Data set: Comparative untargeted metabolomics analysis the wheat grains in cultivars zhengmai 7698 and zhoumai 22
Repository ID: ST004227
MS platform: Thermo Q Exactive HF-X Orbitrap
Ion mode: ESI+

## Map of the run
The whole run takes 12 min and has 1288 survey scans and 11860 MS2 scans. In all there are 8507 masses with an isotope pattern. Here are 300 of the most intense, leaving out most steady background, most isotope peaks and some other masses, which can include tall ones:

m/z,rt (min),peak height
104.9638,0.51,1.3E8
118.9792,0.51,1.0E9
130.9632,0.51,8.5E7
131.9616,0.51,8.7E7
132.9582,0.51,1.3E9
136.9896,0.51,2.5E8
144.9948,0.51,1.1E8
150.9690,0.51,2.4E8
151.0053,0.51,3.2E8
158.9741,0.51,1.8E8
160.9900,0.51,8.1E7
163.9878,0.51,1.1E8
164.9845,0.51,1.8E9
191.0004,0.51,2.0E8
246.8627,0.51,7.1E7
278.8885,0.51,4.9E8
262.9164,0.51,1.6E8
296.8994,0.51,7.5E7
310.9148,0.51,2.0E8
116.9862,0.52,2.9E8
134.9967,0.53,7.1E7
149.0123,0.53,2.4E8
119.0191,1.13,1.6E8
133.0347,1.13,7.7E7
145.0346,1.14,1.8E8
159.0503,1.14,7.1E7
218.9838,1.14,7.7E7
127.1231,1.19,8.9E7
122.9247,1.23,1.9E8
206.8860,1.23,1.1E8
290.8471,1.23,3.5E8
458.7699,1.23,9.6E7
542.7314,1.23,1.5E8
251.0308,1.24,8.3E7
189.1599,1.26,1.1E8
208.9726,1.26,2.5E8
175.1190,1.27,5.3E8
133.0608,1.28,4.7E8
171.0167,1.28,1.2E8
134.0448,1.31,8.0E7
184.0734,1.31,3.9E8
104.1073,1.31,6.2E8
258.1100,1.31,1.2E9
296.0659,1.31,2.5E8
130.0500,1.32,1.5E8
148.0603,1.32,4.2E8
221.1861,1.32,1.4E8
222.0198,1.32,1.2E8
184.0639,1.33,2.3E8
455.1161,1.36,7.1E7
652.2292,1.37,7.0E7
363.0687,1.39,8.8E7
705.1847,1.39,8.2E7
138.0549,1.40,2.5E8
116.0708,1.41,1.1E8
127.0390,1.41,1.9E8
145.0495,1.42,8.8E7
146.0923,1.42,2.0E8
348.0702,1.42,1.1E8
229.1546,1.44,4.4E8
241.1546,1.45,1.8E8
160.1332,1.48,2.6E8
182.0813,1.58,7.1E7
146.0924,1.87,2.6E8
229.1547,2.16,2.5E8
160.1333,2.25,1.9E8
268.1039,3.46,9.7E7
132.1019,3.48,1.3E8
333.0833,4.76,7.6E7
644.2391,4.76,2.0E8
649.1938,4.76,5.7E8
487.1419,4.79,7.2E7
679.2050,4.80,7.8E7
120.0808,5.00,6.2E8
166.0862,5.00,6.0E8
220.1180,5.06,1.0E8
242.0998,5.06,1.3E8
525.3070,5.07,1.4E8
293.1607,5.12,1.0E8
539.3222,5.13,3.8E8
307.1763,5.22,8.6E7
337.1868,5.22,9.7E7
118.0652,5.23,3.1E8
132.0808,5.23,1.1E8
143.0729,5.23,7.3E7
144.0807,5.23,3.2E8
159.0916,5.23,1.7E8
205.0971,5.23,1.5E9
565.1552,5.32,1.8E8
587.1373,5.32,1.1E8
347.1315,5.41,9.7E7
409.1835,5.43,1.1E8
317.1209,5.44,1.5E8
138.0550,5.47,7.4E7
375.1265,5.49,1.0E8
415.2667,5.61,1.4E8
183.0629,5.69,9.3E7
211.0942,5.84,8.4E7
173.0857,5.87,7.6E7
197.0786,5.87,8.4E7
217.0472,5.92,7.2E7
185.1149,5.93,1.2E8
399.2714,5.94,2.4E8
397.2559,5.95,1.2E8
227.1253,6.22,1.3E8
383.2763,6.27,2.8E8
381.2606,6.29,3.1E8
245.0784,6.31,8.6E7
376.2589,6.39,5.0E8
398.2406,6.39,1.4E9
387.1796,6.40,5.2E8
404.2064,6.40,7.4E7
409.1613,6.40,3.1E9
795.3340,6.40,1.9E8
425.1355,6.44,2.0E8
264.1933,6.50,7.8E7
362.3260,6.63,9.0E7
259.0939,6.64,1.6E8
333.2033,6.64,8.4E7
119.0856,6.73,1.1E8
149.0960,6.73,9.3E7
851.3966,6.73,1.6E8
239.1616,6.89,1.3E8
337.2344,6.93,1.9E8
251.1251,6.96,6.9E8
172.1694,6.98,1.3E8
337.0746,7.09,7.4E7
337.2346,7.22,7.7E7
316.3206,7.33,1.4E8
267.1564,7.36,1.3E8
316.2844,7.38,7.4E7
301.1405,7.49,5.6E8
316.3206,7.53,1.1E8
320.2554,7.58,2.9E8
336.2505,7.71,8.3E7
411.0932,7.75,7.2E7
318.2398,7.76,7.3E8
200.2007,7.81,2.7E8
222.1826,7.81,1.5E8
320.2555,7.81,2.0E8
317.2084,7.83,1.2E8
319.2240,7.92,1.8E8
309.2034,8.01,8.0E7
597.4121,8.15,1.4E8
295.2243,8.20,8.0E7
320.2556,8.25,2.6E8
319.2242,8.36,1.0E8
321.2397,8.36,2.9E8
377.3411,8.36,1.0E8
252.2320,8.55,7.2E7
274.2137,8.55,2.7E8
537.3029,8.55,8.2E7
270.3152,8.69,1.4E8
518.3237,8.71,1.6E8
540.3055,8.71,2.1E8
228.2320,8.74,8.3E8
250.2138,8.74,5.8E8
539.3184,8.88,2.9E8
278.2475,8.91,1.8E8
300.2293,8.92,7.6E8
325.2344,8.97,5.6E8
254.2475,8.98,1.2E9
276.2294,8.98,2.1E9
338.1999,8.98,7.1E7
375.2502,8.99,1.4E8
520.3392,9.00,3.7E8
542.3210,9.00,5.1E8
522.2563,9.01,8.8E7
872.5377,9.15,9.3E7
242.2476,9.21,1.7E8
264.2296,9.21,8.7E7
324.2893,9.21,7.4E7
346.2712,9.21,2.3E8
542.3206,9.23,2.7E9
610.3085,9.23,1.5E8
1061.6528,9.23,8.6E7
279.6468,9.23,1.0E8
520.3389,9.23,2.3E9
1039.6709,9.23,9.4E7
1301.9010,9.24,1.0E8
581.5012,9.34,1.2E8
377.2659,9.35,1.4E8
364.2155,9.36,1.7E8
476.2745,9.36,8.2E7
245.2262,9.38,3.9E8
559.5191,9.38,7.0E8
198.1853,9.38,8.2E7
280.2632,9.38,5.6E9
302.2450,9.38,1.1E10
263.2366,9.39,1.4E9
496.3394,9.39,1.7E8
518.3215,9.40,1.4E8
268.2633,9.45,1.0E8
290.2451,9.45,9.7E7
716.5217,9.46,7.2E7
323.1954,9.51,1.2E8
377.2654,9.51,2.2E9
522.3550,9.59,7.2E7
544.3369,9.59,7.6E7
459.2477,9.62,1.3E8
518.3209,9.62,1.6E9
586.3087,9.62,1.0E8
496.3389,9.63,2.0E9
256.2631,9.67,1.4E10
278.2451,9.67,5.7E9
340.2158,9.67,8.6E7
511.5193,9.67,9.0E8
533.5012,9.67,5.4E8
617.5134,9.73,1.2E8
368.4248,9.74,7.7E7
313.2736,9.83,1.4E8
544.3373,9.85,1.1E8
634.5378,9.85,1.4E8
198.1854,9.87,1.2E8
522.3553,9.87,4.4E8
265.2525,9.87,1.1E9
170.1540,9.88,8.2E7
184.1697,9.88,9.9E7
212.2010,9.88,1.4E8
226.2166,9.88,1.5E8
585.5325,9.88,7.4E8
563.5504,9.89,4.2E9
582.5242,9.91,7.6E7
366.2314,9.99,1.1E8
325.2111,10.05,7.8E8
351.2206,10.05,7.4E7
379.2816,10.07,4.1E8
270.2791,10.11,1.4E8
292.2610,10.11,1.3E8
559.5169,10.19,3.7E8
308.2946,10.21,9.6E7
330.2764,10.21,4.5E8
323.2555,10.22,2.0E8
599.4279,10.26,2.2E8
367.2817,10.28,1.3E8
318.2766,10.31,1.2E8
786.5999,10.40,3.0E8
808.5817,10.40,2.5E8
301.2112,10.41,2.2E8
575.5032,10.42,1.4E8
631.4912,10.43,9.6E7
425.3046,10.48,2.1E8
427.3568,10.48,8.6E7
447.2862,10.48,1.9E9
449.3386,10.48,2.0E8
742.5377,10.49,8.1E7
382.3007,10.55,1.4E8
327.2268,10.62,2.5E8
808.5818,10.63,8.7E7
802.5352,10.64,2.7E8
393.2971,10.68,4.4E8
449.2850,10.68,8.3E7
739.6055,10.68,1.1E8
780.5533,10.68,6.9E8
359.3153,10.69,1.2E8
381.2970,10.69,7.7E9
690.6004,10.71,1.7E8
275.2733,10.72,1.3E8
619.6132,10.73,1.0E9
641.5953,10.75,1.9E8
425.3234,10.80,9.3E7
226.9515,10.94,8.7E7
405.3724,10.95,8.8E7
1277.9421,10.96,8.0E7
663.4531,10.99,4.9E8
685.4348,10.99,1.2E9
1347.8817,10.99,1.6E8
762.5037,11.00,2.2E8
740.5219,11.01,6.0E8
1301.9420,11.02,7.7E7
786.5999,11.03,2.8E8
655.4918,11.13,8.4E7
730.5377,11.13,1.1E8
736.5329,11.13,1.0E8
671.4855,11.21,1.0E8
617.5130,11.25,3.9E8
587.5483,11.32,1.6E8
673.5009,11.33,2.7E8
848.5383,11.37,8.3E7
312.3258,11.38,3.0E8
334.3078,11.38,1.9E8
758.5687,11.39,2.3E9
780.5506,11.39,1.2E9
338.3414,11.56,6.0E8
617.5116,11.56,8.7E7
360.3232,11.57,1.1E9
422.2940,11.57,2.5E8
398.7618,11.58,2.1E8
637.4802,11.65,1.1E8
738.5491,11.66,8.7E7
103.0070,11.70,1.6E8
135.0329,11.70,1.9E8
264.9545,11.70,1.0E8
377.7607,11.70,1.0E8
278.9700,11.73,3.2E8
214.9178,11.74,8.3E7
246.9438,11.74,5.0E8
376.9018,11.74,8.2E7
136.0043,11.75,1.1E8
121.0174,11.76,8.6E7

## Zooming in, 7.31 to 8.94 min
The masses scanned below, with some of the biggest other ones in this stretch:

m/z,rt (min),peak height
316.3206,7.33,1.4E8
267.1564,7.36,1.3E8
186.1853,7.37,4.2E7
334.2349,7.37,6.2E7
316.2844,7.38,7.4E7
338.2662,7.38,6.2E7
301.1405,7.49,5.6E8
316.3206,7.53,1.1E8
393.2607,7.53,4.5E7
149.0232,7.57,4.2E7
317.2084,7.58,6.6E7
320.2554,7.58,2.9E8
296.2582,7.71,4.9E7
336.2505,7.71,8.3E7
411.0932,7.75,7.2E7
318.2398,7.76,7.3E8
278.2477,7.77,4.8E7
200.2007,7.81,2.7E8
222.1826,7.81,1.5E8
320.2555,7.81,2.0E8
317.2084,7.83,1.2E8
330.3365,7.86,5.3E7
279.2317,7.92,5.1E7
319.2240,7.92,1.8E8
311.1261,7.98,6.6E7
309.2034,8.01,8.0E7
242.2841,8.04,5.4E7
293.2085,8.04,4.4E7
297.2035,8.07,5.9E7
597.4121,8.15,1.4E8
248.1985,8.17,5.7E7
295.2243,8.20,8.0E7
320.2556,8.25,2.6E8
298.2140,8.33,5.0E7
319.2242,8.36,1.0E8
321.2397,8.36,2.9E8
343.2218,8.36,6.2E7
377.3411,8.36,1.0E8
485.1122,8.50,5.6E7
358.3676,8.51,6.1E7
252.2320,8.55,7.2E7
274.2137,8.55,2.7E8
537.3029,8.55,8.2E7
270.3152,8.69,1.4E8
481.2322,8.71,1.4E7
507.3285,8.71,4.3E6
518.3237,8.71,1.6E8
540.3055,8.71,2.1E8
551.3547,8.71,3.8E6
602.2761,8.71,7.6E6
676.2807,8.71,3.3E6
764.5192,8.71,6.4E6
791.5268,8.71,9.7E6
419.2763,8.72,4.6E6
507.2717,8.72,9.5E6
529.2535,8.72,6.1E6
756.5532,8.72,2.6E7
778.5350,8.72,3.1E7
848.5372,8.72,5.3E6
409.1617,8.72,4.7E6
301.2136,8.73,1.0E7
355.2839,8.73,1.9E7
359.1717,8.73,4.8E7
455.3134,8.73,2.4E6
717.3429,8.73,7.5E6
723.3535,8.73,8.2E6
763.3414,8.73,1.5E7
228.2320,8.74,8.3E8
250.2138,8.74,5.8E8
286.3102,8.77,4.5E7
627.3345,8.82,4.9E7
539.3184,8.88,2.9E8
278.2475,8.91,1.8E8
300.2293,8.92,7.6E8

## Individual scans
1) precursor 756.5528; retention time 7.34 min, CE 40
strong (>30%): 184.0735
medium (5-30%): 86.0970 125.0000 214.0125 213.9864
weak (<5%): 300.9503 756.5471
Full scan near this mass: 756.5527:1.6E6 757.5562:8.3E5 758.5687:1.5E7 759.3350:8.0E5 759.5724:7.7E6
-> Fragments are those of a phosphatidylcholine. Mass fits PC 34:3, C42H78NO8P, as [M+H]+.

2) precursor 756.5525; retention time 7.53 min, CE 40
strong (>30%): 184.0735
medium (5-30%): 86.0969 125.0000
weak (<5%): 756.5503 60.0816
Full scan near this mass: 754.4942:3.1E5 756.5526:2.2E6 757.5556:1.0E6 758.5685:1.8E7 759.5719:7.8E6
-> Fragment formulas: 184.0735 C5H15NO4P+, 125.0000 C2H6O4P+, 86.0969 C5H12N+. PC 34:3, C42H78NO8P, [M+H]+; phosphatidylcholine by its class-specific fragments.

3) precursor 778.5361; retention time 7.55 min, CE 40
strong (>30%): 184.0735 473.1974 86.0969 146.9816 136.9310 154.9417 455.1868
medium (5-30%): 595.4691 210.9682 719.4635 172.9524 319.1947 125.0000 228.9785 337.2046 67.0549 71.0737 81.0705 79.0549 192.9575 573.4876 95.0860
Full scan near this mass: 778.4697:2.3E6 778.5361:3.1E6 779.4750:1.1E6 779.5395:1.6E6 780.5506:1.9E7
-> This mass peaks at the same time as that of scan 1, and the two masses fit one molecule, C42H78NO8P, as [M+H]+ there and [M+Na]+ here. So this ion is probably C42H78NNaO8P+.

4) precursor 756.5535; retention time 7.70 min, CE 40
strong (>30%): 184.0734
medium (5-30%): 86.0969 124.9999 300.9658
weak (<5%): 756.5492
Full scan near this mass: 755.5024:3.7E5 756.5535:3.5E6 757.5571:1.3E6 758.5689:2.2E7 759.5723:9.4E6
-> Assigned ions: 184.0734 C5H15NO4P+, 124.9999 C2H6O4P+, 86.0969 C5H12N+. [M+H]+ of PC 34:3, C42H78NO8P (rule-based lipid annotation).

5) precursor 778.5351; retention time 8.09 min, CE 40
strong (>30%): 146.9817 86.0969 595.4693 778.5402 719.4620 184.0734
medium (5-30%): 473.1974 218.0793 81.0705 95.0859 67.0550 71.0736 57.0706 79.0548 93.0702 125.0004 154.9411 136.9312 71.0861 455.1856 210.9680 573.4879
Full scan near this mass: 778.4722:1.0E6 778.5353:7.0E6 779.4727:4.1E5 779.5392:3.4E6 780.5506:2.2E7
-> This mass peaks at the same time as that of scan 1, and together they fit one molecule, C42H78NO8P, as [M+H]+ there and [M+Na]+ here. So this ion is probably C42H78NNaO8P+.

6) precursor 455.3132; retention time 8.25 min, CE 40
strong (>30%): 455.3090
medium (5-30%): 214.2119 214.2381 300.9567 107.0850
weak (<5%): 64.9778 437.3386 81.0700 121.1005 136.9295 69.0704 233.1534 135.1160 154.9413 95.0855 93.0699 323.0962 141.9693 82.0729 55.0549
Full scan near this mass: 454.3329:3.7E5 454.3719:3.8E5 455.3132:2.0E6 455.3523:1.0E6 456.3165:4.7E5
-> Low-mass fragments fit 95.0855 C7H11+, 93.0699 C7H9+, 81.0700 C6H9+, 69.0704 C5H9+, 55.0549 C4H7+.

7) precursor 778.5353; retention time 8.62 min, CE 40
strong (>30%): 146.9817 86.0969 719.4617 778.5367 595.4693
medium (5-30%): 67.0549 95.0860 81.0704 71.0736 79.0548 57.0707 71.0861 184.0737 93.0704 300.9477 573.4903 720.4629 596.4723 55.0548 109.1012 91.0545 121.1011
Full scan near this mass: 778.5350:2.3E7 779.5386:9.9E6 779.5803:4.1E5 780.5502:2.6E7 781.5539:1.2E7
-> This mass peaks at the same time as that of scan 1, and together they fit one molecule, C42H78NO8P, as [M+H]+ there and [M+Na]+ here. That would make the ion C42H78NNaO8P+.

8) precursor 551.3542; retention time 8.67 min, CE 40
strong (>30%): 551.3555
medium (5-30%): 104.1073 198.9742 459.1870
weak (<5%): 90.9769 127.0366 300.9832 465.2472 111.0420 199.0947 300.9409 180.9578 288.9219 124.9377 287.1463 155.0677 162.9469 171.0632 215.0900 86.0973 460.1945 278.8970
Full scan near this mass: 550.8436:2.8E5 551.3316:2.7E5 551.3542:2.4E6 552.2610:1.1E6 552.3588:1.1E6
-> Low-mass fragments fit 104.1073 C5H14NO+, 86.0973 C5H12N+. Possible markers: 104.1073 (choline).

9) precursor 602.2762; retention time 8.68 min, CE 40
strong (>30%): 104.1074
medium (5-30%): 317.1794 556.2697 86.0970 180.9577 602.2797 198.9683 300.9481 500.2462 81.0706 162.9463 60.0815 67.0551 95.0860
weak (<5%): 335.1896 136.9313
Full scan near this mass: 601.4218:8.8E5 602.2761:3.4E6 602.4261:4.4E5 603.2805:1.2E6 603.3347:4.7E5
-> Low-mass fragments fit 104.1074 C5H14NO+, 86.0970 C5H12N+, 81.0706 C6H9+, 67.0551 C5H7+, 60.0815 C3H10N+. Possible markers: 104.1074 (choline).

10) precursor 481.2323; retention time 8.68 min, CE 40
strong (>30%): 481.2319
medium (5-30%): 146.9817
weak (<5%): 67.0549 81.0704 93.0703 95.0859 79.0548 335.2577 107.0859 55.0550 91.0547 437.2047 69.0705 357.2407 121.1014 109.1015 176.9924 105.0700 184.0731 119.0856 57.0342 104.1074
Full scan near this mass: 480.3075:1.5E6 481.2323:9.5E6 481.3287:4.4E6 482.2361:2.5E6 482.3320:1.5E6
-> Best ion formula, uncertain: C23H39NaO7P+. (p = 0.56).
Structure candidates for C23H39O7P [M+Na]+, most likely first: 0.10 CCC=CCC=CCC=CCCCCCCCC(=O)OCC(O)COP1(=O)OCCO1 (in silico) | 0.90 none of these

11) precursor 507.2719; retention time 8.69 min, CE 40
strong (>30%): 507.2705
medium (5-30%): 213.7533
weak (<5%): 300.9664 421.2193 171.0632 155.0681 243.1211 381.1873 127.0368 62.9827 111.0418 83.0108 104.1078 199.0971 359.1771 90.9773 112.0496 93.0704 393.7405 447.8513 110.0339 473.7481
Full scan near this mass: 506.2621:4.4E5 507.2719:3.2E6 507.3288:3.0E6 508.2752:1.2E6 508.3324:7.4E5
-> Ion formula C24H44O9P+; adduct and structure open. This ion alone may not settle the call.

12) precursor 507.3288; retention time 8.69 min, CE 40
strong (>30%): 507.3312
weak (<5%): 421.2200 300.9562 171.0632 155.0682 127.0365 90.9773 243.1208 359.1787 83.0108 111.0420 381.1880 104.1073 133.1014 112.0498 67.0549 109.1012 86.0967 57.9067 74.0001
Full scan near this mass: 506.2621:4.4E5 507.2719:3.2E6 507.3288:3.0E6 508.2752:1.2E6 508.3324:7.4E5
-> Low-mass fragments fit 133.1014 C10H13+, 109.1012 C8H13+, 104.1073 C5H14NO+, 86.0967 C5H12N+, 67.0549 C5H7+. Possible markers: 104.1073 (choline), 86.0967 (leucine or isoleucine immonium). The spectrum may be mixed.

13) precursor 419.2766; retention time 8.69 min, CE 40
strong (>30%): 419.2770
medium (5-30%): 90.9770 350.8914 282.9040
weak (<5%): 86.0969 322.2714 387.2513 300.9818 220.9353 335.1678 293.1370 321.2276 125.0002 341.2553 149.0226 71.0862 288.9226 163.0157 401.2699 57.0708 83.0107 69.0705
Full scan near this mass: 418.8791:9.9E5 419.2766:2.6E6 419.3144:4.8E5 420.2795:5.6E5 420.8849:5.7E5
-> Precursor loses CH4O to 387.2513. Low-mass fragments fit 86.0969 C5H12N+, 71.0862 C5H11+, 69.0705 C5H9+, 57.0708 C4H9+. Possible markers: 86.0969 (leucine or isoleucine immonium).

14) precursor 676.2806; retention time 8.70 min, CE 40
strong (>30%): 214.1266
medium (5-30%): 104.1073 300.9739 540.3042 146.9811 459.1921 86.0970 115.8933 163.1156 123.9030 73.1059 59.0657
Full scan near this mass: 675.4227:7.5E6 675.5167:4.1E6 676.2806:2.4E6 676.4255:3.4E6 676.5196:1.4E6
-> Formula candidates: C29H51NNaO11S2+ 0.26. Low-mass fragments fit 104.1073 C5H14NO+, 86.0970 C5H12N+. Possible markers: 104.1073 (choline). The spectrum may be mixed.

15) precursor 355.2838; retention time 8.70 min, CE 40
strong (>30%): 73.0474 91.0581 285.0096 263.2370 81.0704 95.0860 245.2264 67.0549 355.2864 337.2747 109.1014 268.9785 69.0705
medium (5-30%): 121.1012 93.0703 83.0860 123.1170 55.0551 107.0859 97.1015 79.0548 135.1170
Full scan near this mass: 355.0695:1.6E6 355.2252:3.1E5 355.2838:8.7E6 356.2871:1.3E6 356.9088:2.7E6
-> Ion formula C21H39O4+; adduct and structure open. (p = 0.92)

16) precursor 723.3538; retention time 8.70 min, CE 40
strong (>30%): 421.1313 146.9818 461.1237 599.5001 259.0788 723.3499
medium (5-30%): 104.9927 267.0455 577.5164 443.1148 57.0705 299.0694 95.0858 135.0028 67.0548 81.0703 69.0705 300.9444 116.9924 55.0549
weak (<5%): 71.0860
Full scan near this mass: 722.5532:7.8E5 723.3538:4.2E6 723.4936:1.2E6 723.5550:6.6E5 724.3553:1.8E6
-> Low-mass fragments fit 95.0858 C7H11+, 81.0703 C6H9+, 69.0705 C5H9+, 67.0548 C5H7+, 57.0705 C4H9+.

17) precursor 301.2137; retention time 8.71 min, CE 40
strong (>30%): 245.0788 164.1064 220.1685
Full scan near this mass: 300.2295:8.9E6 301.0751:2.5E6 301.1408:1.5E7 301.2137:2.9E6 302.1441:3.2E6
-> Best ion formula, uncertain: C18H30NaO2+. This ion alone may not settle the call. The spectrum may be mixed.

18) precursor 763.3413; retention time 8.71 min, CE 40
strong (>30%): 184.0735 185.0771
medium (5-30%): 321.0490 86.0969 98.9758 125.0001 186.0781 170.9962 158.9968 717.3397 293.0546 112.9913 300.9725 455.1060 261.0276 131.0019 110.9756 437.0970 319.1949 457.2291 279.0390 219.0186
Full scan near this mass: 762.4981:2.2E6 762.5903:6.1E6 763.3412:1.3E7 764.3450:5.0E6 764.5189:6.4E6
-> Precursor loses CH2O2 to 717.3397. Low-mass fragments fit 86.0969 C5H12N+.

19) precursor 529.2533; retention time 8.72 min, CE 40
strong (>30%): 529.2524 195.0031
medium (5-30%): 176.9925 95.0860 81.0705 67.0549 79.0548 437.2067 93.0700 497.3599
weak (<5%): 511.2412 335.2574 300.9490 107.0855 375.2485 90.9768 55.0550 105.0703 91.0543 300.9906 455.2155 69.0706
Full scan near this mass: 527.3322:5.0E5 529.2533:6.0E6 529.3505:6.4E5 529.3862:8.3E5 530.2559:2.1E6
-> Probably LPG 18:3, C24H43O9P, as [M+Na]+. (p = 0.71)

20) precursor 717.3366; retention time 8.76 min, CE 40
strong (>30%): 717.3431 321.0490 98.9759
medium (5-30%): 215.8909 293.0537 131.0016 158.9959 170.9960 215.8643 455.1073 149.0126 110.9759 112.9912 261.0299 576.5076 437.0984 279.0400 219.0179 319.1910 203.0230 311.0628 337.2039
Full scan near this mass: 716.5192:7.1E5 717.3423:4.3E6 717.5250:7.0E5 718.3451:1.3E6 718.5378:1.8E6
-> Unknown.

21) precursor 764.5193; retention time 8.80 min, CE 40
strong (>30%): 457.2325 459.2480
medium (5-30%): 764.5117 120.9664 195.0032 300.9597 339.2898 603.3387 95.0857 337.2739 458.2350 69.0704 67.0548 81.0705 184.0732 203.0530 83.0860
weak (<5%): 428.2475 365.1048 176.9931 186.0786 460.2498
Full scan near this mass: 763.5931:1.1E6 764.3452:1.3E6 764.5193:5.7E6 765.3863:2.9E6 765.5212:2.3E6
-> Low-mass fragments fit 95.0857 C7H11+, 83.0860 C6H11+, 81.0705 C6H9+, 69.0704 C5H9+, 67.0548 C5H7+.

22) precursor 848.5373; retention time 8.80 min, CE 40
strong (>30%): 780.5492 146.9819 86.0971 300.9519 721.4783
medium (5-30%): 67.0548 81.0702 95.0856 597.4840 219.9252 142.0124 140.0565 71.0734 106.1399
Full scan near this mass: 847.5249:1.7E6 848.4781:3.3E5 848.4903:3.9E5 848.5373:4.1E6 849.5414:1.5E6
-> Low-mass fragments fit 95.0856 C7H11+, 86.0971 C5H12N+, 81.0702 C6H9+, 67.0548 C5H7+. Possible markers: 86.0971 (leucine or isoleucine immonium).

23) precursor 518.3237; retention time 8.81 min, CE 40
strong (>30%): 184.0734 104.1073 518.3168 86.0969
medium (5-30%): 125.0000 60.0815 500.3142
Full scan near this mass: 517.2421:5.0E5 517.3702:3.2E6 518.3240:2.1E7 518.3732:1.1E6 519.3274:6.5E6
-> Fragment formulas: 184.0734 C5H15NO4P+, 125.0000 C2H6O4P+, 104.1073 C5H14NO+, 86.0969 C5H12N+. LPC 18:3, C26H48NO7P, [M+H]+; lysophosphatidylcholine by its class-specific fragments. The chain is known only by its carbons and double bonds.

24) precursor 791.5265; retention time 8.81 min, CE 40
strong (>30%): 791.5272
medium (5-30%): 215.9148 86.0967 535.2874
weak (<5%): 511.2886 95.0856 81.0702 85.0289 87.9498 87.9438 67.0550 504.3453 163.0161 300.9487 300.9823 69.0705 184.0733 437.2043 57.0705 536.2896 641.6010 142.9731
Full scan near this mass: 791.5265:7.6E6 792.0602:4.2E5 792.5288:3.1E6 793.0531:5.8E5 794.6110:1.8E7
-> Low-mass fragments fit 95.0856 C7H11+, 86.0967 C5H12N+, 85.0289 C4H5O2+, 81.0702 C6H9+, 67.0550 C5H7+.

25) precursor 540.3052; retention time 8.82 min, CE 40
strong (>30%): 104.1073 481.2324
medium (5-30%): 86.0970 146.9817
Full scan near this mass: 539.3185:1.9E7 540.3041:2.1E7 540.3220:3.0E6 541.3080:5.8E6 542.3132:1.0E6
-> Elutes with scan 23, and together they fit one molecule, C26H48NO7P, as [M+H]+ there and [M+Na]+ here. The ion is then C26H48NNaO7P+.

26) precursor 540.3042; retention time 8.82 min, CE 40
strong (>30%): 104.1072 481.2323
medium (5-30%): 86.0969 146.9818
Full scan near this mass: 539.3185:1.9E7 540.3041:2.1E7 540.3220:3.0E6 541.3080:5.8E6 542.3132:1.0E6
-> Elutes with scan 23, and together they fit one molecule, C26H48NO7P, as [M+H]+ there and [M+Na]+ here. That would make the ion C26H48NNaO7P+.

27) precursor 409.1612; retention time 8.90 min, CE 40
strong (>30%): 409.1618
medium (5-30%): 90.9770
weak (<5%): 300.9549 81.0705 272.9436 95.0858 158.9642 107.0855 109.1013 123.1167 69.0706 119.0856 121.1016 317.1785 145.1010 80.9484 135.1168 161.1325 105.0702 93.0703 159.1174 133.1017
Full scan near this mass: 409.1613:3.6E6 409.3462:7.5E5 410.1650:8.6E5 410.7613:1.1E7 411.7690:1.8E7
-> Low-mass fragments fit 123.1167 C9H15+, 109.1013 C8H13+, 107.0855 C8H11+, 95.0858 C7H11+, 81.0705 C6H9+.

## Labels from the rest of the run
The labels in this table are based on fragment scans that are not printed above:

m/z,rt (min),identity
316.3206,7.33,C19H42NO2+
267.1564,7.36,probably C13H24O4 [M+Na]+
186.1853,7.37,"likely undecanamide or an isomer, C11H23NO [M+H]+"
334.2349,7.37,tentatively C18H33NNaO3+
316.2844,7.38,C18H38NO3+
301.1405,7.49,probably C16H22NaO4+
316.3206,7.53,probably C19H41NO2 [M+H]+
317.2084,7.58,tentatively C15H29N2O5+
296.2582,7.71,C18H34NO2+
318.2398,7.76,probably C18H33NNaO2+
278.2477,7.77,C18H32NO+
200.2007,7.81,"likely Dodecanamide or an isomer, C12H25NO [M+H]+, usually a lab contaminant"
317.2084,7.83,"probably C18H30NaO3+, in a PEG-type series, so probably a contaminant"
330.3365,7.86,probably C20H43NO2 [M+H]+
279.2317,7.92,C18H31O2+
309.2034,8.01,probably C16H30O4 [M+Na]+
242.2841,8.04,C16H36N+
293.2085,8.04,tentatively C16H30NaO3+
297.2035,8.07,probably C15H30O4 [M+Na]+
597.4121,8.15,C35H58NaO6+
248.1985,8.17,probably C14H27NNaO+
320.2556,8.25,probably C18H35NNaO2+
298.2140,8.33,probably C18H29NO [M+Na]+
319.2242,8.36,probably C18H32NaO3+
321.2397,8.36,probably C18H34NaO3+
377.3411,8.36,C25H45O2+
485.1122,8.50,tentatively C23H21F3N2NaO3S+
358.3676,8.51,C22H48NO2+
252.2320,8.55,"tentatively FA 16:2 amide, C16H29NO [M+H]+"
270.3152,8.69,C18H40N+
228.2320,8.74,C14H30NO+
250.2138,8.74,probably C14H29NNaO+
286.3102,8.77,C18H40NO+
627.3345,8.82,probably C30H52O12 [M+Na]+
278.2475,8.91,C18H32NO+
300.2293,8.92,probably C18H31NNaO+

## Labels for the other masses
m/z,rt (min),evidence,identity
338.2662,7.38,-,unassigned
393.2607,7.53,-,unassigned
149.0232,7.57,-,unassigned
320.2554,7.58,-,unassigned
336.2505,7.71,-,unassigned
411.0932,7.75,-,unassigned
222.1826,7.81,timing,"probably [M+Na]+ of the molecule that gives 200.2007 (likely Dodecanamide or an isomer), usually a lab contaminant"
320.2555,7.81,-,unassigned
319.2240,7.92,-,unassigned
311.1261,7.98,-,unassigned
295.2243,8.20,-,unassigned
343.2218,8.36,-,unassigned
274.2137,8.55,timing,probably [M+Na]+ of the molecule that gives 252.2320 (tentatively FA 16:2 amide)
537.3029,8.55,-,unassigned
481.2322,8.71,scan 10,tentatively C23H39NaO7P+
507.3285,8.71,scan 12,unassigned
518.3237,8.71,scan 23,"LPC 18:3, C26H48NO7P [M+H]+"
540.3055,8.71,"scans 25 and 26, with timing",probably [M+Na]+ of the molecule that gives 518.3237 (LPC 18:3)
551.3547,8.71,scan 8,unassigned
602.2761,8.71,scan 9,unassigned
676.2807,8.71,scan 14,unassigned
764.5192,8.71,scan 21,unassigned
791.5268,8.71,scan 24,unassigned
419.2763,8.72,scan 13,unassigned
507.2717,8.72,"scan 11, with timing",probably [M+H]+ of the molecule that gives 529.2535 (likely LPG 18:3)
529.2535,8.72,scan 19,"likely LPG 18:3, C24H43O9P [M+Na]+"
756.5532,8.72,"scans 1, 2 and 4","PC 34:3, C42H78NO8P [M+H]+"
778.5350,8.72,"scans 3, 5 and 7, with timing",probably [M+Na]+ of the molecule that gives 756.5532 (PC 34:3)
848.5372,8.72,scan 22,unassigned
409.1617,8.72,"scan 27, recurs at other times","unassigned (perhaps background, or a peak's tail)"
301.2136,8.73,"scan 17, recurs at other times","tentatively C18H30NaO2+ (the spectrum may be mixed) (perhaps background, or a peak's tail)"
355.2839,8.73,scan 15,C21H39O4+
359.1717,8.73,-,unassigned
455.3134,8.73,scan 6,unassigned
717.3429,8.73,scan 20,unassigned
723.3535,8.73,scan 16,unassigned
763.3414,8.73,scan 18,unassigned
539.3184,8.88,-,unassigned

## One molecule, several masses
- At 7.81 min, 2 masses probably come from one molecule, likely Dodecanamide or an isomer (C12H25NO), usually a lab contaminant: 200.2007 [M+H]+ and 222.1826 [M+Na]+.
- At 8.55 min, 2 masses probably come from one molecule, tentatively FA 16:2 amide (C16H29NO): 252.2320 [M+H]+ and 274.2137 [M+Na]+.
- At 8.71 min, 2 masses probably come from one molecule, LPC 18:3 (C26H48NO7P): 518.3237 [M+H]+ and 540.3055 [M+Na]+.
- At 8.72 min, 2 masses probably come from one molecule, PC 34:3 (C42H78NO8P): 756.5532 [M+H]+ and 778.5350 [M+Na]+.
- At 8.72 min, 2 masses probably come from one molecule, likely LPG 18:3 (C24H43O9P): 529.2535 [M+Na]+ and 507.2717 [M+H]+.